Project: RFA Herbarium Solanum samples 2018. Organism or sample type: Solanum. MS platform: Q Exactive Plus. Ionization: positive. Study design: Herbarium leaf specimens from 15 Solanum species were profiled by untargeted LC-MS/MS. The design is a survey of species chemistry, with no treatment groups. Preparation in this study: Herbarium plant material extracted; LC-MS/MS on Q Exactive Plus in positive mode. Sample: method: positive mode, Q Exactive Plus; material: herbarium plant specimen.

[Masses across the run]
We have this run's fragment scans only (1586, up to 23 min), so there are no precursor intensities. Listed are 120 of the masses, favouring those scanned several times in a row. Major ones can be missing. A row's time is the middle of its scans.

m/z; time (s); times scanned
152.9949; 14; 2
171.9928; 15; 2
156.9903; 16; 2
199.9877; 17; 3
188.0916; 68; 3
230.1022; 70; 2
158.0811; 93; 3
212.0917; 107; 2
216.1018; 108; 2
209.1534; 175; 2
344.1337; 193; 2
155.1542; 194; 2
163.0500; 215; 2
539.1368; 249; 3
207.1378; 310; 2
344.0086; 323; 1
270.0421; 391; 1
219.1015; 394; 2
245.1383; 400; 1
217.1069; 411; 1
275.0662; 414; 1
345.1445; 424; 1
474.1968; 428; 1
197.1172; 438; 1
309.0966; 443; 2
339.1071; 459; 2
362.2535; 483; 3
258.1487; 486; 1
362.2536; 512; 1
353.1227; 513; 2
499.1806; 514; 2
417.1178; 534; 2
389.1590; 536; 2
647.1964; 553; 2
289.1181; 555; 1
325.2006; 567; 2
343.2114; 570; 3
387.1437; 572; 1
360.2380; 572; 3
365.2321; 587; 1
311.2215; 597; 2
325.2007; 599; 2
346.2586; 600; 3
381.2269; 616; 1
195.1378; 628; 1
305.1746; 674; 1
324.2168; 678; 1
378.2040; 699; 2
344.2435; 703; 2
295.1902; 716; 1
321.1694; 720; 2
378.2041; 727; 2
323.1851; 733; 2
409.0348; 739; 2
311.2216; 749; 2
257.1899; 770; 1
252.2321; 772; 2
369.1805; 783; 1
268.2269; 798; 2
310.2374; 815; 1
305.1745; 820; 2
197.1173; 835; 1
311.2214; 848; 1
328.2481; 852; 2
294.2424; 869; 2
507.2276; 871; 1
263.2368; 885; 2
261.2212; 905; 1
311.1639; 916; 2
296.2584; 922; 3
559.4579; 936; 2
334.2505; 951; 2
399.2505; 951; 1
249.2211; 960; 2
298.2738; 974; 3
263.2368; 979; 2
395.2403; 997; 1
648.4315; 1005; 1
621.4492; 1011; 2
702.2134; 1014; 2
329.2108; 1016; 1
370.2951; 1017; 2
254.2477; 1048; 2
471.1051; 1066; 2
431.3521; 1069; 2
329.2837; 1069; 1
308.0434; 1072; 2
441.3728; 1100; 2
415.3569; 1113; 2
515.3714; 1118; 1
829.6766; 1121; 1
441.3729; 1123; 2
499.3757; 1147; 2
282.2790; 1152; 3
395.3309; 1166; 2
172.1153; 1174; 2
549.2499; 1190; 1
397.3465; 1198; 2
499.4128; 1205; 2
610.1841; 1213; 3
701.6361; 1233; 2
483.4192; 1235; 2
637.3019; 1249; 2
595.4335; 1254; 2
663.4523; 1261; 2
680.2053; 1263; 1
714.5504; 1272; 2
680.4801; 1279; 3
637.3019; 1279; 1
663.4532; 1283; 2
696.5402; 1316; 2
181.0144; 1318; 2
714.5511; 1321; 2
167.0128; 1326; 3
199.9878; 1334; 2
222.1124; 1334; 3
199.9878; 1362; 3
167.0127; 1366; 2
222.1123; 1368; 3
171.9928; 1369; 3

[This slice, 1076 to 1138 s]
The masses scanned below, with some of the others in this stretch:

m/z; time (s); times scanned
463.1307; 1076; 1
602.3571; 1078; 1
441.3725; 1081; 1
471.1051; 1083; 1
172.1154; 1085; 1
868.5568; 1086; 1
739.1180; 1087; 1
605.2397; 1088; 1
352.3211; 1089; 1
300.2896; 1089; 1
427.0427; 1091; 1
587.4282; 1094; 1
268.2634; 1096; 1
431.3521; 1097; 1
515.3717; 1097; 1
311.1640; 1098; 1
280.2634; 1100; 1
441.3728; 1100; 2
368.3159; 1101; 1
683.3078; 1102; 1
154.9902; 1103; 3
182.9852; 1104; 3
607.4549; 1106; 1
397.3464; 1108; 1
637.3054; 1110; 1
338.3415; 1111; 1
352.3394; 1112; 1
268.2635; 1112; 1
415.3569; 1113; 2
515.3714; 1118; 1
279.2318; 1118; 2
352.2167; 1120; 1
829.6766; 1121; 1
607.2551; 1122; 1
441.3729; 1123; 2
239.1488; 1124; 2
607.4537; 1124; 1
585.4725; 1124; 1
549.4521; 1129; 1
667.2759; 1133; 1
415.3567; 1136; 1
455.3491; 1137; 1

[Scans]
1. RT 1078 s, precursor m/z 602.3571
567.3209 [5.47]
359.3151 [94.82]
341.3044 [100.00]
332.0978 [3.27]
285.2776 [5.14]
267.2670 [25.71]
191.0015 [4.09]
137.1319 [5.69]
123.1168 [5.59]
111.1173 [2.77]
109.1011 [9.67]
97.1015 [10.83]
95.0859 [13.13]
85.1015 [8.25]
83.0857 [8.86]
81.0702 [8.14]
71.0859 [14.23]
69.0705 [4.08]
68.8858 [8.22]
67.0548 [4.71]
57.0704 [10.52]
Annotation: A weak lead: SQMG 18:0, C27H52O11S, [M+NH4]+.
Fragment ions:
- 567.3209: C27H51O10S+ (loss of H2O + NH3)
- 359.3151: C21H43O4+
- 341.3044: C21H41O3+
- 191.0015: C6H7O5S+
- 137.1319: C10H17+
- 123.1168: C9H15+
- 109.1011: C8H13+
- 97.1015: C7H13+
- 95.0859: C7H11+
- 85.1015: C6H13+
- 83.0857: C6H11+
- 81.0702: C6H9+
- 71.0859: C5H11+
- 69.0705: C5H9+
- 67.0548: C5H7+
- 57.0704: C4H9+

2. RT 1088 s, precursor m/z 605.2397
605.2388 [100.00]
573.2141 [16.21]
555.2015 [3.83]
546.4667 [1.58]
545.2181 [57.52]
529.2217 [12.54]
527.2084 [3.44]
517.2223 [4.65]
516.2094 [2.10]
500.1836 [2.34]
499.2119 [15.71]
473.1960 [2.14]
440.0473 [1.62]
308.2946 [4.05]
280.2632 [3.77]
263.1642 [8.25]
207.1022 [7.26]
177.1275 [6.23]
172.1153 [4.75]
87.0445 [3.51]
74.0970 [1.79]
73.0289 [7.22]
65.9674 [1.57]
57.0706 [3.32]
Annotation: Losses from the precursor: CH4O to 573.2141, C2H4O2 to 545.2181. By mass alone: 87.0445 C4H7O2+, 73.0289 C3H5O2+.

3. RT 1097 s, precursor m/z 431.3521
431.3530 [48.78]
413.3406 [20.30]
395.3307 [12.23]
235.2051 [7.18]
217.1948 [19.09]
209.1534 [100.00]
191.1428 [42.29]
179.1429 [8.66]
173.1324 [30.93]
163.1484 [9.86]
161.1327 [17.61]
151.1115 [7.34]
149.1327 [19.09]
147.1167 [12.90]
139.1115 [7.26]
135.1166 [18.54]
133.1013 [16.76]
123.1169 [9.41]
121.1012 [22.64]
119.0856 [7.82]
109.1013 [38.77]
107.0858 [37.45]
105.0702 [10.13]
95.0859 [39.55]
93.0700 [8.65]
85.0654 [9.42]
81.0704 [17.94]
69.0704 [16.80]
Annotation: Ion formula C28H47O3+; adduct and structure open.
Fragment ions:
- 431.3530: C28H47O3+ (precursor)
- 413.3406: C28H45O2+ (loss of H2O)
- 395.3307: C28H43O+ (loss of 2 H2O)
- 235.2051: C16H27O+
- 217.1948: C16H25+
- 209.1534: C13H21O2+
- 191.1428: C13H19O+
- 179.1429: C12H19O+
- 173.1324: C13H17+
- 163.1484: C12H19+
- 161.1327: C12H17+
- 151.1115: C10H15O+
- 149.1327: C11H17+
- 147.1167: C11H15+
- 139.1115: C9H15O+
- 135.1166: C10H15+
- 133.1013: C10H13+
- 123.1169: C9H15+
- 121.1012: C9H13+
- 119.0856: C9H11+
- 109.1013: C8H13+
- 107.0858: C8H11+
- 105.0702: C8H9+
- 95.0859: C7H11+
- 93.0700: C7H9+
- 85.0654: C5H9O+
- 81.0704: C6H9+
- 69.0704: C5H9+

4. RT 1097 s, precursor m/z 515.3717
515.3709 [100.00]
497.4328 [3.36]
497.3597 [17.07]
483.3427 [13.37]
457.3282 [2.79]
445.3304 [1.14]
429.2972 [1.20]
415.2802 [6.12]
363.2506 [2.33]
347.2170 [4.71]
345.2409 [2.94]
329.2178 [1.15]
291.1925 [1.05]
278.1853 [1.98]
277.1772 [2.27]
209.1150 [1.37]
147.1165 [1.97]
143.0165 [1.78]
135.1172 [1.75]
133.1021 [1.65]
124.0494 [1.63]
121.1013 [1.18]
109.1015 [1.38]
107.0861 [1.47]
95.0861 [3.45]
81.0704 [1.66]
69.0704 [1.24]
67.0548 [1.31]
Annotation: Likely formula C30H52O5 ([M+Na]+, ion C30H52NaO5+).
Fragment ions:
- 515.3709: C30H52NaO5+ (precursor)
- 497.3597: C30H50NaO4+ (loss of H2O)
- 457.3282: C27H46NaO4+ (loss of C3H6O)
- 445.3304: C28H45O4+
- 429.2972: C25H42NaO4+ (loss of C5H10O)
- 363.2506: C20H36NaO4+
- 345.2409: C20H34NaO3+
- 291.1925: C16H28NaO3+
- 277.1772: C15H26NaO3+
- 209.1150: C10H18NaO3+
- 147.1165: C11H15+
- 135.1172: C10H15+
- 133.1021: C10H13+
- 121.1013: C9H13+
- 109.1015: C8H13+
- 107.0861: C8H11+
- 95.0861: C7H11+
- 81.0704: C6H9+
- 69.0704: C5H9+
- 67.0548: C5H7+

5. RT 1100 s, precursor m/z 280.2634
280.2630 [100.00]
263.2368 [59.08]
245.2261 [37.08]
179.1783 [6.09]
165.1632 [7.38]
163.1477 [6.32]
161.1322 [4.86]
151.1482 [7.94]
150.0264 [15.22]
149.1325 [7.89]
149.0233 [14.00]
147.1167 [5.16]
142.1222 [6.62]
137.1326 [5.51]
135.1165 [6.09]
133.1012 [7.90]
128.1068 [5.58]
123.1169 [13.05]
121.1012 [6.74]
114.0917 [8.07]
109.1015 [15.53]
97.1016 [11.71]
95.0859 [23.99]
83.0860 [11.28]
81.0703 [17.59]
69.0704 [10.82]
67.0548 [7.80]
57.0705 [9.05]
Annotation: Ion formula C18H34NO+; adduct and structure open.
Fragment ions:
- 280.2630: C18H34NO+ (precursor)
- 263.2368: C18H31O+ (loss of NH3)
- 245.2261: C18H29+ (loss of H2O + NH3)
- 165.1632: C12H21+
- 163.1477: C12H19+
- 151.1482: C11H19+
- 149.1325: C11H17+
- 147.1167: C11H15+
- 142.1222: C8H16NO+
- 137.1326: C10H17+
- 135.1165: C10H15+
- 133.1012: C10H13+
- 128.1068: C7H14NO+
- 123.1169: C9H15+
- 121.1012: C9H13+
- 114.0917: C6H12NO+
- 109.1015: C8H13+
- 97.1016: C7H13+
- 95.0859: C7H11+
- 83.0860: C6H11+
- 81.0703: C6H9+
- 69.0704: C5H9+
- 67.0548: C5H7+
- 57.0705: C4H9+

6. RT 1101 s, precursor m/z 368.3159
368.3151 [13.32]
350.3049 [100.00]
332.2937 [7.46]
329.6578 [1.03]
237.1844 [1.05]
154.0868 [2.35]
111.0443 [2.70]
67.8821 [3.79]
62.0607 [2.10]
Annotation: Ion formula C22H42NO3+; adduct and structure open.
Fragment ions:
- 368.3151: C22H42NO3+ (precursor)
- 350.3049: C22H40NO2+ (loss of H2O)

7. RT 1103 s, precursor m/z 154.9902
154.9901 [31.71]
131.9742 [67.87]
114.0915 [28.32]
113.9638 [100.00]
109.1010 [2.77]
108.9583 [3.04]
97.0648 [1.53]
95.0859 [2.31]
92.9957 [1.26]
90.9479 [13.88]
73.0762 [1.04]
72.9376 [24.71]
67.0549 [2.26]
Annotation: Reads as inorganic or metal-containing ion.

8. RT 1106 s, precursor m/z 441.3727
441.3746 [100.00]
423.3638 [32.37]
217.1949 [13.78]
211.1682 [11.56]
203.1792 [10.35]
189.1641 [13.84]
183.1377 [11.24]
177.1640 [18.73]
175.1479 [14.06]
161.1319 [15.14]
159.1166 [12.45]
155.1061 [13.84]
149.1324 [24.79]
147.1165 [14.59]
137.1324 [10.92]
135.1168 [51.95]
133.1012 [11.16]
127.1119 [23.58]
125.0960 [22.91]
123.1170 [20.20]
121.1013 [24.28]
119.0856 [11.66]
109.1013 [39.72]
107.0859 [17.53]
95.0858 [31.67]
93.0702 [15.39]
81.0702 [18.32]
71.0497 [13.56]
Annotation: Likely formula C30H48O2 ([M+H]+, ion C30H49O2+).
Chance of each structure:
- Soyaspongenol C, CC1(C)C=CC2(C)CCC3(C)C(=CCC4C5(C)CCC(O)C(C)(CO)C5CCC43C)C2C1 as [M+H]+ 14%
- soyasapogenol B, CC1(C)CC(O)C2(C)CCC3(C)C(=CCC4C5(C)CCC(O)C(C)(CO)C5CCC43C)C2C1 as [M+H-H2O]+ 8%
- CC1C(=O)CCC2C1(C)CCC1C2(C)CCC2(C)C3CC(C)(CO)CCC3(CO)CCC12C as [M+H-H2O]+ 3%
- not listed 75%
Fragment ions:
- 441.3746: C30H49O2+ (precursor)
- 217.1949: C16H25+
- 203.1792: C15H23+
- 189.1641: C14H21+
- 183.1377: C11H19O2+
- 177.1640: C13H21+
- 175.1479: C13H19+
- 161.1319: C12H17+
- 159.1166: C12H15+
- 155.1061: C9H15O2+
- 149.1324: C11H17+
- 147.1165: C11H15+
- 137.1324: C10H17+
- 135.1168: C10H15+
- 133.1012: C10H13+
- 127.1119: C8H15O+
- 125.0960: C8H13O+
- 123.1170: C9H15+
- 121.1013: C9H13+
- 119.0856: C9H11+
- 109.1013: C8H13+
- 107.0859: C8H11+
- 95.0858: C7H11+
- 93.0702: C7H9+
- 81.0702: C6H9+
- 71.0497: C4H7O+

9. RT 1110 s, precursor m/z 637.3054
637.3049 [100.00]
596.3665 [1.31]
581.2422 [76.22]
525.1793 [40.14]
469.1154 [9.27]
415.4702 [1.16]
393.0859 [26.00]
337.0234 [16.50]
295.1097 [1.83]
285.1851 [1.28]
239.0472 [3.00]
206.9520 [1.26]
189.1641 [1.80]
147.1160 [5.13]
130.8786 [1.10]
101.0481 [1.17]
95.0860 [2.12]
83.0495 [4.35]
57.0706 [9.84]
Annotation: [M+H]+ of C33H50O8P2; best candidate, uncertain: CC(C)(C)c1ccc(OP2(=O)OCC3(CO2)COP(=O)(Oc2ccc(C(C)(C)C)cc2C(C)(C)C)OC3)c(C(C)(C)C)c1.
Chance of each structure for C33H50O8P2 [M+H]+:
- CC(C)(C)c1ccc(OP2(=O)OCC3(CO2)COP(=O)(Oc2ccc(C(C)(C)C)cc2C(C)(C)C)OC3)c(C(C)(C)C)c1 65%
- not listed 35%
Fragment ions:
- 637.3049: C33H51O8P2+ (precursor)
- 581.2422: C29H43O8P2+ (loss of C4H8)
- 525.1793: C25H35O8P2+
- 393.0859: C15H23O8P2+
- 337.0234: C11H15O8P2+
- 147.1160: C11H15+
- 83.0495: C5H7O+
- 57.0706: C4H9+

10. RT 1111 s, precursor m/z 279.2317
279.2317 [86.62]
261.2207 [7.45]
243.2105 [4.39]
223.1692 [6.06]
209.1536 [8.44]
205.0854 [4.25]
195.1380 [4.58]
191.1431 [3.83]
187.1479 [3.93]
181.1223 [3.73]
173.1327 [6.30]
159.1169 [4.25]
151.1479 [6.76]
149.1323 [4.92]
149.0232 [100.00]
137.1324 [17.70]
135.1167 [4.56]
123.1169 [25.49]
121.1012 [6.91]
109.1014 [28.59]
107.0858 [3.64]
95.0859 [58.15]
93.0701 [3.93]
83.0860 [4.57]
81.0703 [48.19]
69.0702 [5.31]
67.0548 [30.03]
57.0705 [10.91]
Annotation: Ion formula C18H31O2+; adduct and structure open.
Fragment ions:
- 279.2317: C18H31O2+ (precursor)
- 261.2207: C18H29O+ (loss of H2O)
- 243.2105: C18H27+ (loss of 2 H2O)
- 223.1692: C14H23O2+ (loss of C4H8)
- 209.1536: C13H21O2+ (loss of C5H10)
- 195.1380: C12H19O2+ (loss of C6H12)
- 151.1479: C11H19+
- 149.1323: C11H17+
- 137.1324: C10H17+
- 135.1167: C10H15+
- 123.1169: C9H15+
- 121.1012: C9H13+
- 109.1014: C8H13+
- 95.0859: C7H11+
- 83.0860: C6H11+
- 81.0703: C6H9+
- 69.0702: C5H9+
- 67.0548: C5H7+
- 57.0705: C4H9+

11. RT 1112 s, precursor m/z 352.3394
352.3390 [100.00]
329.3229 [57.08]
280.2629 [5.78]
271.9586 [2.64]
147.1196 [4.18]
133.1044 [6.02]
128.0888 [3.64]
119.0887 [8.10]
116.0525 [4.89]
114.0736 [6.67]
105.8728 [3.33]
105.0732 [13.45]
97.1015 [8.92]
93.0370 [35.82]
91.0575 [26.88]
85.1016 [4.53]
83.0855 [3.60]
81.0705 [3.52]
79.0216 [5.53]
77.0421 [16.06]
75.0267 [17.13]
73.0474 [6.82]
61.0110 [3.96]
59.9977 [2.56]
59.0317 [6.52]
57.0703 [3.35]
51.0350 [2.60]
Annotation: By mass alone: 97.1015 C7H13+, 85.1016 C6H13+, 83.0855 C6H11+, 57.0703 C4H9+.

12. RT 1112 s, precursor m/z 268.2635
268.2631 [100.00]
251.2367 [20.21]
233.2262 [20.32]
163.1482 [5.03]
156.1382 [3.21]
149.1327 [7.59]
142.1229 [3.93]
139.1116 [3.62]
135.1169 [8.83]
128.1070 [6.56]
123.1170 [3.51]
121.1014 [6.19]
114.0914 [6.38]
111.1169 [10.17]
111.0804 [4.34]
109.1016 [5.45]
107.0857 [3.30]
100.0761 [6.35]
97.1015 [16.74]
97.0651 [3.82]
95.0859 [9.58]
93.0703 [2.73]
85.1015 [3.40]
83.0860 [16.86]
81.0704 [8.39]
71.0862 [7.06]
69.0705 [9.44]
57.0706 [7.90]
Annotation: Ion formula C17H34NO+; adduct and structure open.
Fragment ions:
- 268.2631: C17H34NO+ (precursor)
- 251.2367: C17H31O+ (loss of NH3)
- 233.2262: C17H29+ (loss of H2O + NH3)
- 156.1382: C9H18NO+
- 142.1229: C8H16NO+
- 139.1116: C9H15O+
- 135.1169: C10H15+
- 128.1070: C7H14NO+
- 123.1170: C9H15+
- 121.1014: C9H13+
- 114.0914: C6H12NO+
- 111.1169: C8H15+
- 111.0804: C7H11O+
- 109.1016: C8H13+
- 107.0857: C8H11+
- 100.0761: C5H10NO+
- 97.1015: C7H13+
- 97.0651: C6H9O+
- 95.0859: C7H11+
- 93.0703: C7H9+
- 85.1015: C6H13+
- 83.0860: C6H11+
- 81.0704: C6H9+
- 71.0862: C5H11+
- 69.0705: C5H9+
- 57.0706: C4H9+

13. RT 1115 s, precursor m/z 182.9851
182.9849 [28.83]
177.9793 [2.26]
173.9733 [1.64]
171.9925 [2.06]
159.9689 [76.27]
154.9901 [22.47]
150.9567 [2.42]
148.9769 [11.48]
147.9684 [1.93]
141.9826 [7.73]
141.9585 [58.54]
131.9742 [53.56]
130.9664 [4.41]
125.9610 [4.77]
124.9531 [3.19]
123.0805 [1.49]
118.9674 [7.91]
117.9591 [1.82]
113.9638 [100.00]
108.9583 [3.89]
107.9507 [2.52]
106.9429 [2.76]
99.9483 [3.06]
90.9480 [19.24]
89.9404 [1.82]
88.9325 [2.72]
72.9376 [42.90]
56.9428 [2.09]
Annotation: Reads as inorganic or metal-containing ion.

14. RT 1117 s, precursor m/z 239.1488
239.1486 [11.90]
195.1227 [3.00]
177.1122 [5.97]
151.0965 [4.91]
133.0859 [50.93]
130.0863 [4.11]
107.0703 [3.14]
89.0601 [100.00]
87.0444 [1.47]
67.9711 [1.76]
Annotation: Likely pentaethylene glycol, OCCOCCOCCOCCOCCO (C10H22O6, [M+H]+).
Chance of each structure for C10H22O6 [M+H]+:
- pentaethylene glycol, OCCOCCOCCOCCOCCO 90%
- not listed 10%
Fragment ions:
- 239.1486: C10H23O6+ (precursor)
- 177.1122: C8H17O4+ from *CCOCCOCCOCCO
- 151.0965: C6H15O4+ from *OCCOCCOCCO
- 133.0859: C6H13O3+ from *CCOCCOCCO
- 89.0601: C4H9O2+ from *CCOCCO

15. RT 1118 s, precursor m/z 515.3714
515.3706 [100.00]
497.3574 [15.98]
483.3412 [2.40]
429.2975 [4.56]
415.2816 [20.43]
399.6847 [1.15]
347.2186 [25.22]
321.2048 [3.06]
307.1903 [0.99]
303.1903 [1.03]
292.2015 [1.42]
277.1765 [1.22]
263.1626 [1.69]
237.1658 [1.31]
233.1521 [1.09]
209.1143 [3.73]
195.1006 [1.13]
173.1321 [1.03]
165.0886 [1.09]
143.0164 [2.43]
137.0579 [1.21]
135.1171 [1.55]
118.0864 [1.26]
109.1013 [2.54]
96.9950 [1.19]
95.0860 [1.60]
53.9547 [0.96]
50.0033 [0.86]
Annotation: Likely formula C30H52O5 ([M+Na]+, ion C30H52NaO5+).
Chance of each structure for C30H52O5 [M+Na]+:
- CC(C)=CCCC(C)=CCCC(C)(O)C1CCC(C2(C)CCC(C3(C)CCC(C(C)(C)O)O3)O2)O1 13%
- not listed 87%
Fragment ions:
- 515.3706: C30H52NaO5+ (precursor)
- 429.2975: C25H42NaO4+ (loss of C5H10O)
- 415.2816: C24H40NaO4+
- 347.2186: C19H32NaO4+
- 277.1765: C15H26NaO3+
- 263.1626: C14H24NaO3+
- 233.1521: C13H22NaO2+
- 209.1143: C10H18NaO3+
- 195.1006: C11H15O3+
- 173.1321: C13H17+
- 165.0886: C8H14NaO2+
- 137.0579: C6H10NaO2+
- 135.1171: C10H15+
- 109.1013: C8H13+
- 95.0860: C7H11+

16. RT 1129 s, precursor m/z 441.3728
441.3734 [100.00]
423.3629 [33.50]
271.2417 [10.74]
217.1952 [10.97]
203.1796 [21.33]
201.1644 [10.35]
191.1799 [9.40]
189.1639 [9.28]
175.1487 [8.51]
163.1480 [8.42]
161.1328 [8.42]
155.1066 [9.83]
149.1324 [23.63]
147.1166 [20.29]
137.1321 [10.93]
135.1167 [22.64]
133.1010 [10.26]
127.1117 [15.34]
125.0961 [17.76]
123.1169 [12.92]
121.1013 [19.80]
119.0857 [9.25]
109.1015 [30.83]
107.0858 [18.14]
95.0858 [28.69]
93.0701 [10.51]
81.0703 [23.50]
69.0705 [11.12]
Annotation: Ion formula C30H49O2+; adduct and structure open.
Fragment ions:
- 441.3734: C30H49O2+ (precursor)
- 423.3629: C30H47O+ (loss of H2O)
- 271.2417: C20H31+
- 217.1952: C16H25+
- 203.1796: C15H23+
- 201.1644: C15H21+
- 191.1799: C14H23+
- 189.1639: C14H21+
- 175.1487: C13H19+
- 163.1480: C12H19+
- 161.1328: C12H17+
- 155.1066: C9H15O2+
- 149.1324: C11H17+
- 147.1166: C11H15+
- 137.1321: C10H17+
- 135.1167: C10H15+
- 133.1010: C10H13+
- 127.1117: C8H15O+
- 125.0961: C8H13O+
- 123.1169: C9H15+
- 121.1013: C9H13+
- 119.0857: C9H11+
- 109.1015: C8H13+
- 107.0858: C8H11+
- 95.0858: C7H11+
- 93.0701: C7H9+
- 81.0703: C6H9+
- 69.0705: C5H9+

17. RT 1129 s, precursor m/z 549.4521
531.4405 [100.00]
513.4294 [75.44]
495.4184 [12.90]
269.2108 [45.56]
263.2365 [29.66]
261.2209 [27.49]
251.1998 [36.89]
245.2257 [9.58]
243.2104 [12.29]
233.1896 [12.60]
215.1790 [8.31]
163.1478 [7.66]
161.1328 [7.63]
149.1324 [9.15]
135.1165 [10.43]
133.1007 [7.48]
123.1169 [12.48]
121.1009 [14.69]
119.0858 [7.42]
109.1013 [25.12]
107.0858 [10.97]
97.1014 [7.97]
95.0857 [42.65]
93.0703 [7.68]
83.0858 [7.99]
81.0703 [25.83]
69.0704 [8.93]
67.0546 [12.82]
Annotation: Likely formula C34H60O5 ([M+H]+, ion C34H61O5+).
Fragment ions:
- 531.4405: C34H59O4+ (loss of H2O)
- 513.4294: C34H57O3+ (loss of 2 H2O)
- 495.4184: C34H55O2+ (loss of 3 H2O)
- 269.2108: C16H29O3+
- 263.2365: C18H31O+
- 261.2209: C18H29O+
- 251.1998: C16H27O2+
- 245.2257: C18H29+
- 243.2104: C18H27+
- 233.1896: C16H25O+
- 215.1790: C16H23+
- 163.1478: C12H19+
- 161.1328: C12H17+
- 149.1324: C11H17+
- 135.1165: C10H15+
- 133.1007: C10H13+
- 123.1169: C9H15+
- 121.1009: C9H13+
- 119.0858: C9H11+
- 109.1013: C8H13+
- 107.0858: C8H11+
- 97.1014: C7H13+
- 95.0857: C7H11+
- 93.0703: C7H9+
- 83.0858: C6H11+
- 81.0703: C6H9+
- 69.0704: C5H9+
- 67.0546: C5H7+

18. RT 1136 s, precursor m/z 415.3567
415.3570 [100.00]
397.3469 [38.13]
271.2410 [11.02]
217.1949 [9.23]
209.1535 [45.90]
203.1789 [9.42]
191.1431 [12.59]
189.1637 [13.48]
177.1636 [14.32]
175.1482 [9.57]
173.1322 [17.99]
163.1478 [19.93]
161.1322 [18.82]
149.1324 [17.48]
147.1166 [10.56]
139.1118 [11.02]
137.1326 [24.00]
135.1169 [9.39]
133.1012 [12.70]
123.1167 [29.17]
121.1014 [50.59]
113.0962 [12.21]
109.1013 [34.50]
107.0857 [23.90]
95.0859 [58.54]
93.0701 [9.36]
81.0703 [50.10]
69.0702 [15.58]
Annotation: Ion formula C28H47O2+; adduct and structure open.
Fragment ions:
- 415.3570: C28H47O2+ (precursor)
- 397.3469: C28H45O+ (loss of H2O)
- 217.1949: C16H25+
- 209.1535: C13H21O2+
- 203.1789: C15H23+
- 191.1431: C13H19O+
- 189.1637: C14H21+
- 177.1636: C13H21+
- 175.1482: C13H19+
- 173.1322: C13H17+
- 163.1478: C12H19+
- 161.1322: C12H17+
- 149.1324: C11H17+
- 147.1166: C11H15+
- 139.1118: C9H15O+
- 137.1326: C10H17+
- 135.1169: C10H15+
- 133.1012: C10H13+
- 123.1167: C9H15+
- 121.1014: C9H13+
- 113.0962: C7H13O+
- 109.1013: C8H13+
- 107.0857: C8H11+
- 95.0859: C7H11+
- 93.0701: C7H9+
- 81.0703: C6H9+
- 69.0702: C5H9+

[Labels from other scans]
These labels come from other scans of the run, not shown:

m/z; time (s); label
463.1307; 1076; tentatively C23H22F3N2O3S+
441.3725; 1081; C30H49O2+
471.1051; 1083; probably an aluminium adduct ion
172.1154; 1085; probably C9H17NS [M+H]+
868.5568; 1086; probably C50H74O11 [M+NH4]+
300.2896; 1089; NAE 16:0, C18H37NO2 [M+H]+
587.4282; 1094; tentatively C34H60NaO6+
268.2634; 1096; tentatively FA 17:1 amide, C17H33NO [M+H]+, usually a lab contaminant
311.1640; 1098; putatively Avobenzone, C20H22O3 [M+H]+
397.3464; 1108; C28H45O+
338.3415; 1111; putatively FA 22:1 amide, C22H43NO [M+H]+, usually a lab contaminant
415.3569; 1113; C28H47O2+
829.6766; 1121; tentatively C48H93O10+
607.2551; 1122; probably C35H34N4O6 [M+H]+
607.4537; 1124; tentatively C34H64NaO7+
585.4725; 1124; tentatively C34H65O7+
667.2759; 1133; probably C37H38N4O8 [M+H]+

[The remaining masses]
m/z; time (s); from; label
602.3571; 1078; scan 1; tentatively SQMG 18:0, C27H52O11S [M+NH4]+
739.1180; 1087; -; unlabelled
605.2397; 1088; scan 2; unlabelled
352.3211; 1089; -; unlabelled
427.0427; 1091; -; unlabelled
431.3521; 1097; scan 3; C28H47O3+
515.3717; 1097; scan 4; probably C30H52O5 [M+Na]+
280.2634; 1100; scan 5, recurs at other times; C18H34NO+ (perhaps background, or a peak's tail)
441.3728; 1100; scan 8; probably C30H48O2 [M+H]+
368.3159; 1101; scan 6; C22H42NO3+
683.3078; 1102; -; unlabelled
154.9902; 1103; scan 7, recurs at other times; probably an inorganic or metal-containing ion (perhaps background, or a peak's tail)
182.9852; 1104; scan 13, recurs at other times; probably an inorganic or metal-containing ion (perhaps background, or a peak's tail)
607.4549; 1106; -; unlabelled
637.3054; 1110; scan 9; tentatively CC(C)(C)c1ccc(OP2(=O)OCC3(CO2)COP(=O)(Oc2ccc(C(C)(C)C)cc2C(C)(C)C)OC3)c(C(C)(C)C)c1, C33H50O8P2 [M+H]+, usually a lab contaminant
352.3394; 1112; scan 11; unlabelled
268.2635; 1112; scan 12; C17H34NO+
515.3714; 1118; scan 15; probably C30H52O5 [M+Na]+
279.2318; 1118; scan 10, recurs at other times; C18H31O2+ (perhaps background, or a peak's tail)
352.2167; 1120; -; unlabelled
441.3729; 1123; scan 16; C30H49O2+
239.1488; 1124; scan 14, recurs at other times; likely pentaethylene glycol, C10H22O6 [M+H]+, usually a lab contaminant (perhaps background, or a peak's tail)
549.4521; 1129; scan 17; probably C34H60O5 [M+H]+
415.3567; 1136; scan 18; C28H47O2+
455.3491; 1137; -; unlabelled